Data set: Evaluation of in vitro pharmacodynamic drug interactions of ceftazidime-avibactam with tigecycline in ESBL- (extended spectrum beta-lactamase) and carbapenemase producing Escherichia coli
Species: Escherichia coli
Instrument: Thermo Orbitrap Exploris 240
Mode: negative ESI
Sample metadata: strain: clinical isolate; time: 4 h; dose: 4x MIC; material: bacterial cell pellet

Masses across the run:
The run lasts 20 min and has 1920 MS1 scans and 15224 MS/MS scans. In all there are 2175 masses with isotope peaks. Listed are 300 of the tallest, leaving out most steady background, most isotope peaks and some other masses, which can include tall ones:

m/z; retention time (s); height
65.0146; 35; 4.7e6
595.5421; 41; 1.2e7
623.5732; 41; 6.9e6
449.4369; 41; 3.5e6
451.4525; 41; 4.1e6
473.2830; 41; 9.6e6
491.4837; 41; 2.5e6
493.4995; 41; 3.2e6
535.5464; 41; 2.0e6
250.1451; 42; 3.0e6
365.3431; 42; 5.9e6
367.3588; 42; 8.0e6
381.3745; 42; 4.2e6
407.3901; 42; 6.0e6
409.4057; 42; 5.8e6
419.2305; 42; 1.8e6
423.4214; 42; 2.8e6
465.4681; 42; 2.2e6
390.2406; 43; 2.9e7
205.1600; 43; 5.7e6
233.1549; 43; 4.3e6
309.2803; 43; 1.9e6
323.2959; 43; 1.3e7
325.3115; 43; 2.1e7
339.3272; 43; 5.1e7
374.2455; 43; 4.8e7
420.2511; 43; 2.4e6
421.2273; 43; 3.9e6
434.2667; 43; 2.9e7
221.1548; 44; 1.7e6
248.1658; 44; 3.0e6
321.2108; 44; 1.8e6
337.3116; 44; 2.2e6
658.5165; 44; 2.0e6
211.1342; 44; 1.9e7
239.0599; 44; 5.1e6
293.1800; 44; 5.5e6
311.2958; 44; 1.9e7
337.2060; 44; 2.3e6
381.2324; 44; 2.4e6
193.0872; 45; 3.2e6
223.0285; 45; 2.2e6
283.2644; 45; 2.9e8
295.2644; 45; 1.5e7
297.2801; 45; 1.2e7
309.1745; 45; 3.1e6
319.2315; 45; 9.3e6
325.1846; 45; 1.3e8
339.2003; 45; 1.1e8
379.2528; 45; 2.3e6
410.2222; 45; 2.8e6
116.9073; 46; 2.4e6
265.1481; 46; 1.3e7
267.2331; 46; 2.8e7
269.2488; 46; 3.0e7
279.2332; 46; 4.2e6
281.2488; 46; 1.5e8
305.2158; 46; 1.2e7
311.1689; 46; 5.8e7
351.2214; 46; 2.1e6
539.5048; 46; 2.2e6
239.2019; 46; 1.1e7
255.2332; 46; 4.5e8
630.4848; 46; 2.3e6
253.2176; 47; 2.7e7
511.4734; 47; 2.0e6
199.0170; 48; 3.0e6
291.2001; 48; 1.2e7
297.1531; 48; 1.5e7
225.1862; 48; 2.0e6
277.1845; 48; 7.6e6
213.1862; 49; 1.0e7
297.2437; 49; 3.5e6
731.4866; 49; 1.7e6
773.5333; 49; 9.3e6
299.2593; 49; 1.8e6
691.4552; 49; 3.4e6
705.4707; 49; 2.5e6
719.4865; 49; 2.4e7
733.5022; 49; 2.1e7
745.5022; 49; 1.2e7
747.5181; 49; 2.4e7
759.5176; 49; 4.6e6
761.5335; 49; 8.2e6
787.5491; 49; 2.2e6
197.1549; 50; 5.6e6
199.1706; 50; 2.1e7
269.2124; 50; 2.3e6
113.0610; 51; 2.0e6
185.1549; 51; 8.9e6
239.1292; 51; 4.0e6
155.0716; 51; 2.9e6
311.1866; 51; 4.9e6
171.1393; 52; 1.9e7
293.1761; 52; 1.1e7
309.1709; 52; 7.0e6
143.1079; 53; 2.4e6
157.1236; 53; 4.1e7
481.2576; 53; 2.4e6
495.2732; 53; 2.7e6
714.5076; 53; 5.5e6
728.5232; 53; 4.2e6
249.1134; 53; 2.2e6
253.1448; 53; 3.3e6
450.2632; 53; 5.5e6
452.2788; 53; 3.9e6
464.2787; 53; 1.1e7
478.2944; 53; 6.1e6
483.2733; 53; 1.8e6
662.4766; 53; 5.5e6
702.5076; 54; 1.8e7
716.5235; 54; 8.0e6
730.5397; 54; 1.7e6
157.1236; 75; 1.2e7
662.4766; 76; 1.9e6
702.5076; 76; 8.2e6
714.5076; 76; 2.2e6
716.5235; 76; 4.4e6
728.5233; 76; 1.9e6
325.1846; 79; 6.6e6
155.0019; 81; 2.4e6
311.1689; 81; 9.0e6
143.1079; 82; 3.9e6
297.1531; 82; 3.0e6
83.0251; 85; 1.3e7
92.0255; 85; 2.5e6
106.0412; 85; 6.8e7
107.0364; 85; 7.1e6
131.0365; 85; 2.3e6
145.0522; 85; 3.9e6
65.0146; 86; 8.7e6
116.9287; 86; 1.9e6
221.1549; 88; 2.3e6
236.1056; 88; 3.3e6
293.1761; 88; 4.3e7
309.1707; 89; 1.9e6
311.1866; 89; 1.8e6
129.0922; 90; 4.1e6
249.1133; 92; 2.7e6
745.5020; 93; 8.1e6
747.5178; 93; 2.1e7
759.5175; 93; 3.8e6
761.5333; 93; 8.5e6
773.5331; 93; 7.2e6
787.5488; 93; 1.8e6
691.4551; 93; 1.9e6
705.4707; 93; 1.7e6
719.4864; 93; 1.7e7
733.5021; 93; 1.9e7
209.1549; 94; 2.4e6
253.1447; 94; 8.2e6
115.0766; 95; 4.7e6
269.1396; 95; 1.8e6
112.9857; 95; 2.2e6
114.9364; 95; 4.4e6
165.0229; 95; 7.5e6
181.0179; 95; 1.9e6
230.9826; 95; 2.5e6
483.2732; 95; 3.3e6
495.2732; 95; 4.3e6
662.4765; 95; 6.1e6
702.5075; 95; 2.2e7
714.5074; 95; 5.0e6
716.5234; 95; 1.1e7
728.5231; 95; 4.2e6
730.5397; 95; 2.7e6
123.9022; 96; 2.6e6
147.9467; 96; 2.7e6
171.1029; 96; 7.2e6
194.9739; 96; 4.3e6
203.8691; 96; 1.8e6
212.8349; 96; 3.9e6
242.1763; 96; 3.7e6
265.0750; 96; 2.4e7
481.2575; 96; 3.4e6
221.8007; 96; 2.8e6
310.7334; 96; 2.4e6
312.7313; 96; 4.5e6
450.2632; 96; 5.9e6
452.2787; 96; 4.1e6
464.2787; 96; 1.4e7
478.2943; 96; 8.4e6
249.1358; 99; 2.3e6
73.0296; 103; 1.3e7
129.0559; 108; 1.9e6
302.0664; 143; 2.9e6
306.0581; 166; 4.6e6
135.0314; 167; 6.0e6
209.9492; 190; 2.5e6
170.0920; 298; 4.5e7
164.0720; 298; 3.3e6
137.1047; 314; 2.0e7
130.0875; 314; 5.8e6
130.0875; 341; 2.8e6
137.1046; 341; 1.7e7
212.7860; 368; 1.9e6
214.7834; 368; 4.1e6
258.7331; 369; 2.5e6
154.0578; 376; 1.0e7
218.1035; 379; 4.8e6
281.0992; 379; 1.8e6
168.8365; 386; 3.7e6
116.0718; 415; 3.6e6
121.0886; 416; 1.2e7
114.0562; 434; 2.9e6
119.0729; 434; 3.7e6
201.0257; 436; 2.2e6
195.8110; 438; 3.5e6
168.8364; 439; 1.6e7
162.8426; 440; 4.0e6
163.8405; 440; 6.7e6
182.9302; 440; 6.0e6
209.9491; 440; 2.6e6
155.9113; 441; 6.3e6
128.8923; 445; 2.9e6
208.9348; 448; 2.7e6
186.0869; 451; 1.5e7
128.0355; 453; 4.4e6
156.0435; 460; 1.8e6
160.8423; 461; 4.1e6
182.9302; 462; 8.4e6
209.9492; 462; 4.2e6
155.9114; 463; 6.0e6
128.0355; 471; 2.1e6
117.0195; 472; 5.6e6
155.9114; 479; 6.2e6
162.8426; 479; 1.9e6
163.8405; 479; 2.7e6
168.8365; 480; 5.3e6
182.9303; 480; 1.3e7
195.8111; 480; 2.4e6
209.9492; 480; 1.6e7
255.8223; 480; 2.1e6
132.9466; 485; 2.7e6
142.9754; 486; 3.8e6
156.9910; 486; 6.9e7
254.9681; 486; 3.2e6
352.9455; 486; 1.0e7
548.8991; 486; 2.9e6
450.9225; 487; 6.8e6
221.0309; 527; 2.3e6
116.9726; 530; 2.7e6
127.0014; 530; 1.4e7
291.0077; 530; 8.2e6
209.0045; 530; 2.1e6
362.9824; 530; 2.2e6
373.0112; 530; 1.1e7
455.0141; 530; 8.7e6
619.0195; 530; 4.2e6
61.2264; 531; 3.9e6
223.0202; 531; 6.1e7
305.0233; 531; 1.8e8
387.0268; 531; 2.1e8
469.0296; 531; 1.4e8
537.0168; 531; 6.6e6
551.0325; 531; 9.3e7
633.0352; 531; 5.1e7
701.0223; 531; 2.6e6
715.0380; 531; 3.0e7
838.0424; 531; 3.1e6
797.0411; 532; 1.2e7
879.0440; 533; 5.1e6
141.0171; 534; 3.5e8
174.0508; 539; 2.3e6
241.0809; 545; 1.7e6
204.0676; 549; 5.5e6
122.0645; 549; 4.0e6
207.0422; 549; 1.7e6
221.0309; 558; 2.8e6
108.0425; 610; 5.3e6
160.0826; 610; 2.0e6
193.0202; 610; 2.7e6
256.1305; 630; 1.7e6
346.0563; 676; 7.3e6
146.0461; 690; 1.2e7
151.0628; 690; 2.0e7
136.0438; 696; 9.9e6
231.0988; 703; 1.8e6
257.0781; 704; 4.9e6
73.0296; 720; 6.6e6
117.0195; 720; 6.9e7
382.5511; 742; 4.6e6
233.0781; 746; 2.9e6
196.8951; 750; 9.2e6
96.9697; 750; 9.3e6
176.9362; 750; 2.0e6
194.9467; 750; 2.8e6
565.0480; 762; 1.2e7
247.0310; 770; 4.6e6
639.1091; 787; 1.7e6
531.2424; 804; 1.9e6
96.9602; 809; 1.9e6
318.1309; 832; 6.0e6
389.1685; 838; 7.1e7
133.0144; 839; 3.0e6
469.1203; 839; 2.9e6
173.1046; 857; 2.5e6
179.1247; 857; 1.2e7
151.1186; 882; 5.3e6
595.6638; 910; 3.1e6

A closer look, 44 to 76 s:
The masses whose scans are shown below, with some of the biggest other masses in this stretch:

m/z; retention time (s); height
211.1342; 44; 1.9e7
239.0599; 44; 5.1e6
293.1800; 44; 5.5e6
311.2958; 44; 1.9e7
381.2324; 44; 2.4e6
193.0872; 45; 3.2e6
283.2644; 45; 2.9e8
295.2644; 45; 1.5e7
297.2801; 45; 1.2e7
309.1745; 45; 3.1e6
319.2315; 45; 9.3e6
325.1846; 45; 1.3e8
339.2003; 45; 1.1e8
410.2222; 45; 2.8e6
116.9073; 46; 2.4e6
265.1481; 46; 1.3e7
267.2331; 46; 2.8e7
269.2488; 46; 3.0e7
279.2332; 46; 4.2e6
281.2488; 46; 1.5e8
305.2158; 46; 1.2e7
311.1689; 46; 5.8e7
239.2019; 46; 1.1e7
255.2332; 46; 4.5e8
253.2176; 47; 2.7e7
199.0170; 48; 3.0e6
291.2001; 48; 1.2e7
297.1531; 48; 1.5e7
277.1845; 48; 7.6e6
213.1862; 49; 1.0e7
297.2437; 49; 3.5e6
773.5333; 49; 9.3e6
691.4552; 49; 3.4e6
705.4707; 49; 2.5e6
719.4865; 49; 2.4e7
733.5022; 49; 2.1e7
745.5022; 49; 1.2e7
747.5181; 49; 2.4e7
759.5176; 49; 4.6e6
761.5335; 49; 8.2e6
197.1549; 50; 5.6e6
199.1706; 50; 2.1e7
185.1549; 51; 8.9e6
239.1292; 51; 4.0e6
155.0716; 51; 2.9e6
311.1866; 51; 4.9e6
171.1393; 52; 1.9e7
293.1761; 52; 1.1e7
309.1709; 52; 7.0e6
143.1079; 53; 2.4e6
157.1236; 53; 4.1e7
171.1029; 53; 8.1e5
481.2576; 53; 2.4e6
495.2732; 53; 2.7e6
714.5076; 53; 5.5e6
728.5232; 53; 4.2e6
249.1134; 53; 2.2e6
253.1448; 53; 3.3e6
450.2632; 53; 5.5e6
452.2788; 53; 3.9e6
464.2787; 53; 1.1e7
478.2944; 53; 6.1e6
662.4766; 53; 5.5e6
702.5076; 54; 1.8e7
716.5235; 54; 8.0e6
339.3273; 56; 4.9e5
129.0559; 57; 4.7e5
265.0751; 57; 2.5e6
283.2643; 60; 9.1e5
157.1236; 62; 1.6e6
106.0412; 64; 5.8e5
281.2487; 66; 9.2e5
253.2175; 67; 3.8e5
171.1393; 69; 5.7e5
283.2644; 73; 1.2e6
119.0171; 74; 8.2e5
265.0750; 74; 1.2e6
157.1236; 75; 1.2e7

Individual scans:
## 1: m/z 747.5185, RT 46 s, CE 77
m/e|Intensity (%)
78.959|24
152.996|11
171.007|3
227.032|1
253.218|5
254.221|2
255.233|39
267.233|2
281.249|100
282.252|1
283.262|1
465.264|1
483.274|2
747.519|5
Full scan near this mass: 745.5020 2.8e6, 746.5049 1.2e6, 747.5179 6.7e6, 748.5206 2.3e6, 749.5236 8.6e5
PG 16:0_18:1, C40H77O10P, [M-H]-; phosphatidylglycerol (or its isomer BMP) by its class-specific fragments.
Peak assignments:
  78.959: O3P-
  152.996: C3H6O5P-
  253.218: C16H29O2-
  255.233: C16H31O2-
  281.249: C18H33O2-
  747.519: precursor

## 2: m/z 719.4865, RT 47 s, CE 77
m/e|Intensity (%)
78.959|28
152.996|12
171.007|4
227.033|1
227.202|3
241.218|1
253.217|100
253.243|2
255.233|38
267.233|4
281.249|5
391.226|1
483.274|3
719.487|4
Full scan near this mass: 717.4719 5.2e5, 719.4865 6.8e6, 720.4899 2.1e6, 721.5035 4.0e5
Fragments are those of a phosphatidylglycerol (or its isomer BMP). Mass fits PG 16:0_16:1, C38H73O10P, as [M-H]-. Chain lengths come from the fragments; sn-positions and double-bond positions are open.
Peak assignments:
  78.959: O3P-
  152.996: C3H6O5P-
  253.217: C16H29O2-
  255.233: C16H31O2-
  281.249: C18H33O2-
  719.487: precursor

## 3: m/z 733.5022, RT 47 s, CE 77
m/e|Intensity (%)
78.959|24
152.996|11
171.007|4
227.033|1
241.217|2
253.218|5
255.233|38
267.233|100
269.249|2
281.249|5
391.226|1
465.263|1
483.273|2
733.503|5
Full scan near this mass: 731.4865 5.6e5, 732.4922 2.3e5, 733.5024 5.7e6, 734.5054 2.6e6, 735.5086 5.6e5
Fragments are those of a phosphatidylglycerol (or its isomer BMP). Mass fits PG 16:0_17:1, C39H75O10P, as [M-H]-.
Peak assignments:
  78.959: O3P-
  152.996: C3H6O5P-
  253.218: C16H29O2-
  255.233: C16H31O2-
  267.233: C17H31O2-
  281.249: C18H33O2-
  733.503: precursor

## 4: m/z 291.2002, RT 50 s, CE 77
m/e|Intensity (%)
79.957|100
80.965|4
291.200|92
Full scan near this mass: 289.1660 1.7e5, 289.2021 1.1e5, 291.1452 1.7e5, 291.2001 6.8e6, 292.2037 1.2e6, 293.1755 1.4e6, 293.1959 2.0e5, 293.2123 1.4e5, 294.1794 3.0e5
Ion C15H31O3S-, likely [M-H]- of C15H32O3S; structure open. Estimated probability 0.97.
Peak assignments:
  80.965: HO3S-
  291.200: precursor

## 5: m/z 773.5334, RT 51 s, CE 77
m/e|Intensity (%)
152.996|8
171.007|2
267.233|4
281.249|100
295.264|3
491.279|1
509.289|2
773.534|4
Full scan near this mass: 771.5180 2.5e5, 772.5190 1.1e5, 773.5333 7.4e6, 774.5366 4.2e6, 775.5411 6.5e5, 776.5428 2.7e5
The fragments point to phosphatidylglycerol (or its isomer BMP): PG 18:1_18:1, C42H79O10P, [M-H]-.
Peak assignments:
  152.996: C3H6O5P-
  281.249: C18H33O2-
  773.534: precursor

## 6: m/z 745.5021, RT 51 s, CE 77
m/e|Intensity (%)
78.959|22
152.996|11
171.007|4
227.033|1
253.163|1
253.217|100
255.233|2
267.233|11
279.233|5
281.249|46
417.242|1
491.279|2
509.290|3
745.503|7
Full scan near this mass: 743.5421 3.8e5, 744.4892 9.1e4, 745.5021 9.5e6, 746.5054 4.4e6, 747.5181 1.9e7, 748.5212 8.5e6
Lipid: PG 16:1_18:1 (C40H75O10P, [M-H]-). Chain lengths come from the fragments; sn-positions and double-bond positions are open.
Peak assignments:
  78.959: O3P-
  152.996: C3H6O5P-
  171.007: C3H8O6P-
  253.217: C16H29O2-
  267.233: C17H31O2-
  279.233: C18H31O2-
  281.249: C18H33O2-
  745.503: precursor

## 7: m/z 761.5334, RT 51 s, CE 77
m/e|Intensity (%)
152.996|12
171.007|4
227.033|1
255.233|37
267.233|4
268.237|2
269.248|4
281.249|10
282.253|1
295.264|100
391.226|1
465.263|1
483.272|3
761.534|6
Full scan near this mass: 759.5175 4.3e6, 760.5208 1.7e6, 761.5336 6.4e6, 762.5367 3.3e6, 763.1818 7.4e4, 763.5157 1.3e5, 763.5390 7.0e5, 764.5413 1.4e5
[M-H]- of PG 16:0_19:1, C41H79O10P (rule-based lipid annotation). Chain lengths come from the fragments; sn-positions and double-bond positions are open.
Peak assignments:
  152.996: C3H6O5P-
  255.233: C16H31O2-
  267.233: C17H31O2-
  281.249: C18H33O2-
  295.264: C19H35O2-
  761.534: precursor

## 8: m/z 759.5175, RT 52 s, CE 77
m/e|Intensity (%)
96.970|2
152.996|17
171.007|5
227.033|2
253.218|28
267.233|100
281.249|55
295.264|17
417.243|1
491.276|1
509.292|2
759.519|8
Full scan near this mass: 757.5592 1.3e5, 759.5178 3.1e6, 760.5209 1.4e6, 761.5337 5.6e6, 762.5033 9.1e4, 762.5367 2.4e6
[M-H]- of PG 17:1_18:1, C41H77O10P (rule-based lipid annotation). Double-bond positions are not determined.
Peak assignments:
  152.996: C3H6O5P-
  171.007: C3H8O6P-
  253.218: C16H29O2-
  267.233: C17H31O2-
  281.249: C18H33O2-
  295.264: C19H35O2-
  759.519: precursor

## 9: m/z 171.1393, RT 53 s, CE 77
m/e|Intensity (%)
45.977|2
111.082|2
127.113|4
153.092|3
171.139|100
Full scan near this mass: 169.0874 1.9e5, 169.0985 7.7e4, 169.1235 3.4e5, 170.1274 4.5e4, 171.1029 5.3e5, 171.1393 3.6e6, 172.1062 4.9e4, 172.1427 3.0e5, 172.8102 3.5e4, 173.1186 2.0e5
Ion C10H19O2-, likely [M-H]- of C10H20O2; structure open. Estimated probability 0.89.
Ranked candidates for C10H20O2 [M-H]-:
  2-ethyl-2,5-dimethylhexanoic acid, CCC(C)(CCC(C)C)C(=O)O, p=0.28
  2-ethyl-4,4-dimethylhexanoic acid, CCC(CC(C)(C)CC)C(=O)O, p=0.11
  dec-4-ene-1,3-diol, CCCCCC=CC(O)CCO (in silico), p=0.04
  something else, p=0.57
Peak assignments:
  111.082: C7H11O- (C3H8O lost)
  127.113: C8H15O- (C2H4O lost)
  171.139: precursor

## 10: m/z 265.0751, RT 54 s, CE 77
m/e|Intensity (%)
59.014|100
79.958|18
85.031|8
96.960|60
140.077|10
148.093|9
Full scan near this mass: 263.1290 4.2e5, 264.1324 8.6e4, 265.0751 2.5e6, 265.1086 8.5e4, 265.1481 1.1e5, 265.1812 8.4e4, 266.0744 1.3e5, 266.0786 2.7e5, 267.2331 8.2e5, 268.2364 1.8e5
Tentative composition C10H17O6S-. This scan alone may not settle the call. Estimated probability 0.89.
Peak assignments:
  59.014: C2H3O2-
  96.960: HO4S-

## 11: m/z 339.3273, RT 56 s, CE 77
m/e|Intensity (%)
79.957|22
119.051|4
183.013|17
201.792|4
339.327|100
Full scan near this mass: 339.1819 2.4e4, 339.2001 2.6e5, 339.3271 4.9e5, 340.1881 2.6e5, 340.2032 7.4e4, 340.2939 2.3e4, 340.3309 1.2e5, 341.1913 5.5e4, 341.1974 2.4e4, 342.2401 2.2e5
Tentative composition C22H43O2-.

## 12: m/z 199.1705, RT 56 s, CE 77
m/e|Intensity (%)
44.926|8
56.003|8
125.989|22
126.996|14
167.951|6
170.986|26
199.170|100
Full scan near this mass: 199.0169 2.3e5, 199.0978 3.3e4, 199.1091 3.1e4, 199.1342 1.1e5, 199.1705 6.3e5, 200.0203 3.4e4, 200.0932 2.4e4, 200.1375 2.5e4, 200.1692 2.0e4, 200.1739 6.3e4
Composition C12H23O2-; not identified further.

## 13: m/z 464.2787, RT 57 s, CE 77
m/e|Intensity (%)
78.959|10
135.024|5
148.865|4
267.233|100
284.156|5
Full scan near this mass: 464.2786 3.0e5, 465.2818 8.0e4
Probably LPE 17:1, C22H44NO7P, as [M-H]-. Estimated probability 0.86.
Peak assignments:
  78.959: O3P-
  267.233: C17H31O2-

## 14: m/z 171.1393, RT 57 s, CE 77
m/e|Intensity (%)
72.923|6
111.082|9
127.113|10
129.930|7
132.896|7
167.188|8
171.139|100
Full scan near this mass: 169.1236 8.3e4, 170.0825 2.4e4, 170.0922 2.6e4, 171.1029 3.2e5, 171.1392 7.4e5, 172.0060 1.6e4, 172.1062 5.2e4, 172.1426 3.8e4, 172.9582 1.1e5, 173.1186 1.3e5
Tentative composition C10H19O2-.

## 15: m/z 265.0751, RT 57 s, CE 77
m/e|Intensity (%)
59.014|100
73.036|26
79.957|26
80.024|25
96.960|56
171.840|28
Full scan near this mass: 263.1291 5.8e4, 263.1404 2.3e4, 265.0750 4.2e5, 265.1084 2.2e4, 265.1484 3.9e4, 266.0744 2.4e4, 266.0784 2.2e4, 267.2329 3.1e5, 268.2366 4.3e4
Tentative composition C10H17O6S-. This scan alone may not settle the call. Estimated probability 0.87.
Peak assignments:
  59.014: C2H3O2-
  96.960: HO4S-

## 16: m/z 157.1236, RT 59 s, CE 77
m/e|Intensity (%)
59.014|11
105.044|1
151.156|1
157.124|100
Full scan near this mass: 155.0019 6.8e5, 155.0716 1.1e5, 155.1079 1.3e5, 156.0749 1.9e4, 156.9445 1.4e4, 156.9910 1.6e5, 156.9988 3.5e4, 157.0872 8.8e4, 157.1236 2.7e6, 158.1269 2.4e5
Ion C9H17O2-, likely [M-H]- of C9H18O2; structure open. Estimated probability 0.84.
Ranked candidates for C9H18O2 [M-H]-:
  Heptyl acetate, CCCCCCCOC(C)=O, p=0.28
  something else, p=0.72
Peak assignments:
  59.014: C2H3O2- (C7H14 lost)
  157.124: precursor

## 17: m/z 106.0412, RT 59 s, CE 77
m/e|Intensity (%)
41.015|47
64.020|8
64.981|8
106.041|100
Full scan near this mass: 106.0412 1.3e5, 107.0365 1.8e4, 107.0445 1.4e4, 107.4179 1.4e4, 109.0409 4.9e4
Ion C5H4N3-, likely [M-H]- of C5H5N3; structure open. Estimated probability 0.81.
Peak assignments:
  64.020: C4H2N- (CH2N2 lost)
  106.041: precursor

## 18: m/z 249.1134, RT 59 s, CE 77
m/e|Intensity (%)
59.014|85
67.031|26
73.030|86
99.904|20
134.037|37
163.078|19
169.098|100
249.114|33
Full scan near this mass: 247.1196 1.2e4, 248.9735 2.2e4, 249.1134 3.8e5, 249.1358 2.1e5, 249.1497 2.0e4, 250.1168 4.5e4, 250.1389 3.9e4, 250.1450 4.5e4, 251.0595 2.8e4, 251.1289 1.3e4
Ion C14H17O4-, likely [M-H]- of C14H18O4; structure open. Estimated probability 0.93.
Ranked candidates for C14H18O4 [M-H]-:
  CCOc1ccc(C(=O)CCC(C)C(=O)O)cc1 (in silico), p=0.13
  something else, p=0.87
Peak assignments:
  59.014: C2H3O2-
  73.030: C3H5O2-
  134.037: C8H6O2-•
  249.114: precursor

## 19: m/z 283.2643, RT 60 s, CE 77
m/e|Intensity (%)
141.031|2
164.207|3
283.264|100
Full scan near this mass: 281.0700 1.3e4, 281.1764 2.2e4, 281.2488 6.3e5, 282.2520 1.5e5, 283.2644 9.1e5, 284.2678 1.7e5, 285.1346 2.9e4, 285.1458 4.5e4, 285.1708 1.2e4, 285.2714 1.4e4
Composition C18H35O2-; not identified further. This scan alone may not settle the call.

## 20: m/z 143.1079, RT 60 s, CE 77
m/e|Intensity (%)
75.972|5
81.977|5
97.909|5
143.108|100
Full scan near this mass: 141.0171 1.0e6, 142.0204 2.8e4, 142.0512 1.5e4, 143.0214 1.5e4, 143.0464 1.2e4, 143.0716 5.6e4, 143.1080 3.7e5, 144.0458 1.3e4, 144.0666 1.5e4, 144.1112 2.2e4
Composition C8H15O2-; not identified further.

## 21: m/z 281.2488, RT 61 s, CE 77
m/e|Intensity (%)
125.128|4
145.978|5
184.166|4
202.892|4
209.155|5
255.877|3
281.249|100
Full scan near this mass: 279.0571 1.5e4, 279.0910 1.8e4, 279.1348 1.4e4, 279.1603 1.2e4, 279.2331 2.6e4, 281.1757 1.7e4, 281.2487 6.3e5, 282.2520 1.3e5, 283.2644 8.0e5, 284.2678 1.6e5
Composition C18H33O2-; not identified further. Possibly formed in the source.

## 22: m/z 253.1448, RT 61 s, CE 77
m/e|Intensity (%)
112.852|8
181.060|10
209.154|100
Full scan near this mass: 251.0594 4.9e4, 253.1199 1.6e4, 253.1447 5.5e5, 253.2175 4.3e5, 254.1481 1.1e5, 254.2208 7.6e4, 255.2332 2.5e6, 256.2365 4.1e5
Ion C14H21O4-, likely [M-H]- of C14H22O4; structure open. Estimated probability 0.83.
Ranked candidates for C14H22O4 [M-H]-:
  C=C1C(=O)OC(CCCCCCCC)C1C(=O)O, p=0.36
  4-methyl-2-octyl-5-oxo-2H-furan-3-carboxylic acid, CCCCCCCCC1OC(=O)C(C)=C1C(=O)O, p=0.04
  something else, p=0.60
Peak assignments:
  209.154: C13H21O2- (CO2 lost)

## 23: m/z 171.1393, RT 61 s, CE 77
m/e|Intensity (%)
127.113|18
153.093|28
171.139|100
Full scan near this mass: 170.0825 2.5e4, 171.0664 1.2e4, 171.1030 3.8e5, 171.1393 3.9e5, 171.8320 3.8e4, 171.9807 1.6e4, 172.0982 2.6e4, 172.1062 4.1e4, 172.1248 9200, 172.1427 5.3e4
Composition C10H19O2-; not identified further. This scan alone may not settle the call. The spectrum may be mixed.

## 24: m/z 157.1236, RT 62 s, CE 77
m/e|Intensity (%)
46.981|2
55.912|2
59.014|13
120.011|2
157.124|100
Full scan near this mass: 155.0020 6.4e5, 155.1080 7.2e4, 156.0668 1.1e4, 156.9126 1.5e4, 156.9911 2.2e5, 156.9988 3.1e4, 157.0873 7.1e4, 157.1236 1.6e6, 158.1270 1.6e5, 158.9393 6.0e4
Ion C9H17O2-, likely [M-H]- of C9H18O2; structure open. Estimated probability 0.89.
Ranked candidates for C9H18O2 [M-H]-:
  Heptyl acetate, CCCCCCCOC(C)=O, p=0.28
  something else, p=0.72
Peak assignments:
  59.014: C2H3O2- (C7H14 lost)
  157.124: precursor

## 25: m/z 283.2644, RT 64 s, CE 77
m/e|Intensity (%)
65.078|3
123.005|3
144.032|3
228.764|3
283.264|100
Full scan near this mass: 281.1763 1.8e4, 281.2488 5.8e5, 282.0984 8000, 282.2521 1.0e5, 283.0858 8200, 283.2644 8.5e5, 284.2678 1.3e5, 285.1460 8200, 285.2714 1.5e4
Composition C18H35O2-; not identified further.

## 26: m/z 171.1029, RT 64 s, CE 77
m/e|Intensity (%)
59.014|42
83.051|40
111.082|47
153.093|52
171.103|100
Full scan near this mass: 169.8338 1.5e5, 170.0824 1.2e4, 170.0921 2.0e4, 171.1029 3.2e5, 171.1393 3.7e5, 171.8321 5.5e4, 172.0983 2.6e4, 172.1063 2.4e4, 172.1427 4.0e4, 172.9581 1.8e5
Composition C9H15O3-; not identified further. Estimated probability 0.99. The spectrum may be mixed.
Peak assignments:
  59.014: C2H3O2-
  83.051: C5H7O- (C4H8O2 lost)
  111.082: C7H11O- (C2H4O2 lost)
  171.103: precursor

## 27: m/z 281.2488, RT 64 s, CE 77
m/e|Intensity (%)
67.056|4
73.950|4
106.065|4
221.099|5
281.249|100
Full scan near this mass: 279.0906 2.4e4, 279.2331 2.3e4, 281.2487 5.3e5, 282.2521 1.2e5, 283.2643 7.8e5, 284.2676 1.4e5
Composition C18H33O2-; not identified further. Possibly formed in the source.

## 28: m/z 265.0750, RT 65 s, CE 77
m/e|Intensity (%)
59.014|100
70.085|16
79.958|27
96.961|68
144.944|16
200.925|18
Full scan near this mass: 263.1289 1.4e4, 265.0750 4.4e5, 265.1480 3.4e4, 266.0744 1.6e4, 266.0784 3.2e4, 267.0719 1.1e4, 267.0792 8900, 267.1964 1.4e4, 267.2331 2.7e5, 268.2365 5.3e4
Composition C10H17O6S-; not identified further. This scan alone may not settle the call. Estimated probability 0.96.
Peak assignments:
  59.014: C2H3O2-
  96.961: HO4S-

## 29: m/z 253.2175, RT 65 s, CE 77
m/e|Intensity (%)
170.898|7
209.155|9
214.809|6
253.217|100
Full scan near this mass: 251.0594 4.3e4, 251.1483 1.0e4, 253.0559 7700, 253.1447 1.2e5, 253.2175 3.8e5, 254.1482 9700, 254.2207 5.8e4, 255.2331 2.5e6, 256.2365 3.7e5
Composition C16H29O2-; not identified further. Possibly formed in the source.

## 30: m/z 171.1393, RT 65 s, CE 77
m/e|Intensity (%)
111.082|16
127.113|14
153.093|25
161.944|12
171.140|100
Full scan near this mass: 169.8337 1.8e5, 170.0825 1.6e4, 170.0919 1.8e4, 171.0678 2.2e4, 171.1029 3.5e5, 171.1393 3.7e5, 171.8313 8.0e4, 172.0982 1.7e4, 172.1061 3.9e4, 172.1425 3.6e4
Ion C10H19O2-, likely [M-H]- of C10H20O2; structure open. The spectrum may be mixed.

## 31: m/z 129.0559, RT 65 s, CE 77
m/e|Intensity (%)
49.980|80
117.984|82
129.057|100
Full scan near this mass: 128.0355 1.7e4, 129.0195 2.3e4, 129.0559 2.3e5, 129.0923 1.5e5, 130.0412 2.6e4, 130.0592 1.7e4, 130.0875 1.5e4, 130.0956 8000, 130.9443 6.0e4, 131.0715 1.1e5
Composition C6H9O3-; not identified further. This scan alone may not settle the call.

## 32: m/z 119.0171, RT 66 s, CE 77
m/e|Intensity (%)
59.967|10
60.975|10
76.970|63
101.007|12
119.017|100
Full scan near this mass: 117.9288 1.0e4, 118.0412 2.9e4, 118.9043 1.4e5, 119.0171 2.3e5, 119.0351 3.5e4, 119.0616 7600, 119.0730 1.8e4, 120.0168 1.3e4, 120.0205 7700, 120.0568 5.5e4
Tentative composition C4H7O2S-. Estimated probability 0.51.
Peak assignments:
  60.975: CHOS- (C3H6O lost)
  76.970: CHO2S- (C3H6 lost)
  101.007: C4H5OS- (H2O lost)
  119.017: precursor

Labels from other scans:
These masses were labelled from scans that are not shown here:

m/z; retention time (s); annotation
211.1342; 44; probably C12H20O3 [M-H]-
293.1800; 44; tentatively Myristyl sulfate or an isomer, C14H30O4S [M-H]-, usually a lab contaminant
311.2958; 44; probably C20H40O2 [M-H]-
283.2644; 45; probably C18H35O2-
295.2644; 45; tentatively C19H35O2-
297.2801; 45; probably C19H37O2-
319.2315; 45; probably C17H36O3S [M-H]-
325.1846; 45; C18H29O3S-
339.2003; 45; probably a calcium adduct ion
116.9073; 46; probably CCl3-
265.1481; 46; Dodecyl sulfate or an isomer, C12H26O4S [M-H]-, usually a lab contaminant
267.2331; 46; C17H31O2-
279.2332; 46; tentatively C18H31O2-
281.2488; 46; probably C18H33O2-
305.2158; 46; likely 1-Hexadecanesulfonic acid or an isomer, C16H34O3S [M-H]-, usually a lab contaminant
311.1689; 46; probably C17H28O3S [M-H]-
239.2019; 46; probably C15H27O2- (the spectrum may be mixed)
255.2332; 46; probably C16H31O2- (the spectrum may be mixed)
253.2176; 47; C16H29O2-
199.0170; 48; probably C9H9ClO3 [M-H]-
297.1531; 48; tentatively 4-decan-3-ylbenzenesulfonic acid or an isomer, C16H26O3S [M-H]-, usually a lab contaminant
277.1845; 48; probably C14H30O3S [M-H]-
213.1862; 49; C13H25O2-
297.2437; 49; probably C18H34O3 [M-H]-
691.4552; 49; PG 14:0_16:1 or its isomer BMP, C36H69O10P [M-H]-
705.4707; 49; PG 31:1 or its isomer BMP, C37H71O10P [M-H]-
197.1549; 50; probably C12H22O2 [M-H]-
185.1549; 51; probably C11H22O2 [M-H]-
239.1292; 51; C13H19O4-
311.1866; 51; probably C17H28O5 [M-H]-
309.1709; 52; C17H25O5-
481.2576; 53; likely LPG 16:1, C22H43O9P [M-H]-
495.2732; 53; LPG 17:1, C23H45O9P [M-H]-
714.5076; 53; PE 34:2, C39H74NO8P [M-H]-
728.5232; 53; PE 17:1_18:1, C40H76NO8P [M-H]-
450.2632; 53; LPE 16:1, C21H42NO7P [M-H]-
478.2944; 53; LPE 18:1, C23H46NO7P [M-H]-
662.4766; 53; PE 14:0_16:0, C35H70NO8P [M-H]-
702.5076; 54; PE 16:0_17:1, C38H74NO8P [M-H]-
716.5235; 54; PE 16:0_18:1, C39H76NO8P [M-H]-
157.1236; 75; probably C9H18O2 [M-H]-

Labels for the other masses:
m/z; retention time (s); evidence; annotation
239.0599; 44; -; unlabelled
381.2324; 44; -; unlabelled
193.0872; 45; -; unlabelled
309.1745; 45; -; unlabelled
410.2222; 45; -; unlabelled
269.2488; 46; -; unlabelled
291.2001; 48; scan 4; probably C15H32O3S [M-H]-
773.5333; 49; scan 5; PG 18:1_18:1 or its isomer BMP, C42H79O10P [M-H]-
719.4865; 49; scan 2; PG 16:0_16:1 or its isomer BMP, C38H73O10P [M-H]-
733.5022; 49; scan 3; PG 16:0_17:1 or its isomer BMP, C39H75O10P [M-H]-
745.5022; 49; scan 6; PG 16:1_18:1 or its isomer BMP, C40H75O10P [M-H]-
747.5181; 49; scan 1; PG 16:0_18:1 or its isomer BMP, C40H77O10P [M-H]-
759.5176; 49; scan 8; PG 17:1_18:1 or its isomer BMP, C41H77O10P [M-H]-
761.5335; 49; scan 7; PG 16:0_19:1 or its isomer BMP, C41H79O10P [M-H]-
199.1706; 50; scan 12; probably C12H23O2-
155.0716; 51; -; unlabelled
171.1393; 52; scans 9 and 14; probably C10H20O2 [M-H]-
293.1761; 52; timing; probably [M-H-H2O]- of the molecule that gives 311.1866 (C17H28O5)
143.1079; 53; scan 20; probably C8H15O2-
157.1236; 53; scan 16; probably C9H18O2 [M-H]-
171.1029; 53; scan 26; C9H15O3- (the spectrum may be mixed)
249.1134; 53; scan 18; probably C14H18O4 [M-H]-
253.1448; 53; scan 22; probably C14H22O4 [M-H]-
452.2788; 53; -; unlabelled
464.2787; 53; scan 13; likely LPE 17:1, C22H44NO7P [M-H]-, often an added standard
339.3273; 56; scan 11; tentatively C22H43O2-
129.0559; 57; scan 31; probably C6H9O3-
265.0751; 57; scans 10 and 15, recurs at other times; tentatively C10H17O6S- (perhaps background, or a peak's tail)
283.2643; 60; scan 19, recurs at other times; probably C18H35O2- (perhaps background, or a peak's tail)
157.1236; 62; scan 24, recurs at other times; probably C9H18O2 [M-H]- (perhaps background, or a peak's tail)
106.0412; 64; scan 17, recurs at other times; probably C5H5N3 [M-H]- (perhaps background, or a peak's tail)
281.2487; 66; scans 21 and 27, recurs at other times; probably C18H33O2- (perhaps background, or a peak's tail)
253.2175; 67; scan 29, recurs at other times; probably C16H29O2- (perhaps background, or a peak's tail)
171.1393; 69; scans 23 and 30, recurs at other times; probably C10H20O2 [M-H]- (the spectrum may be mixed) (perhaps background, or a peak's tail)
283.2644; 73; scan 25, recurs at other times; probably C18H35O2- (perhaps background, or a peak's tail)
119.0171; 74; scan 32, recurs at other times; tentatively C4H7O2S- (perhaps background, or a peak's tail)
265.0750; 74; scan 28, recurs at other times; probably C10H17O6S- (perhaps background, or a peak's tail)

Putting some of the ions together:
- At 51 s, 2 masses probably come from one molecule, C17H28O5: 311.1866 [M-H]- and 293.1761 [M-H-H2O]-.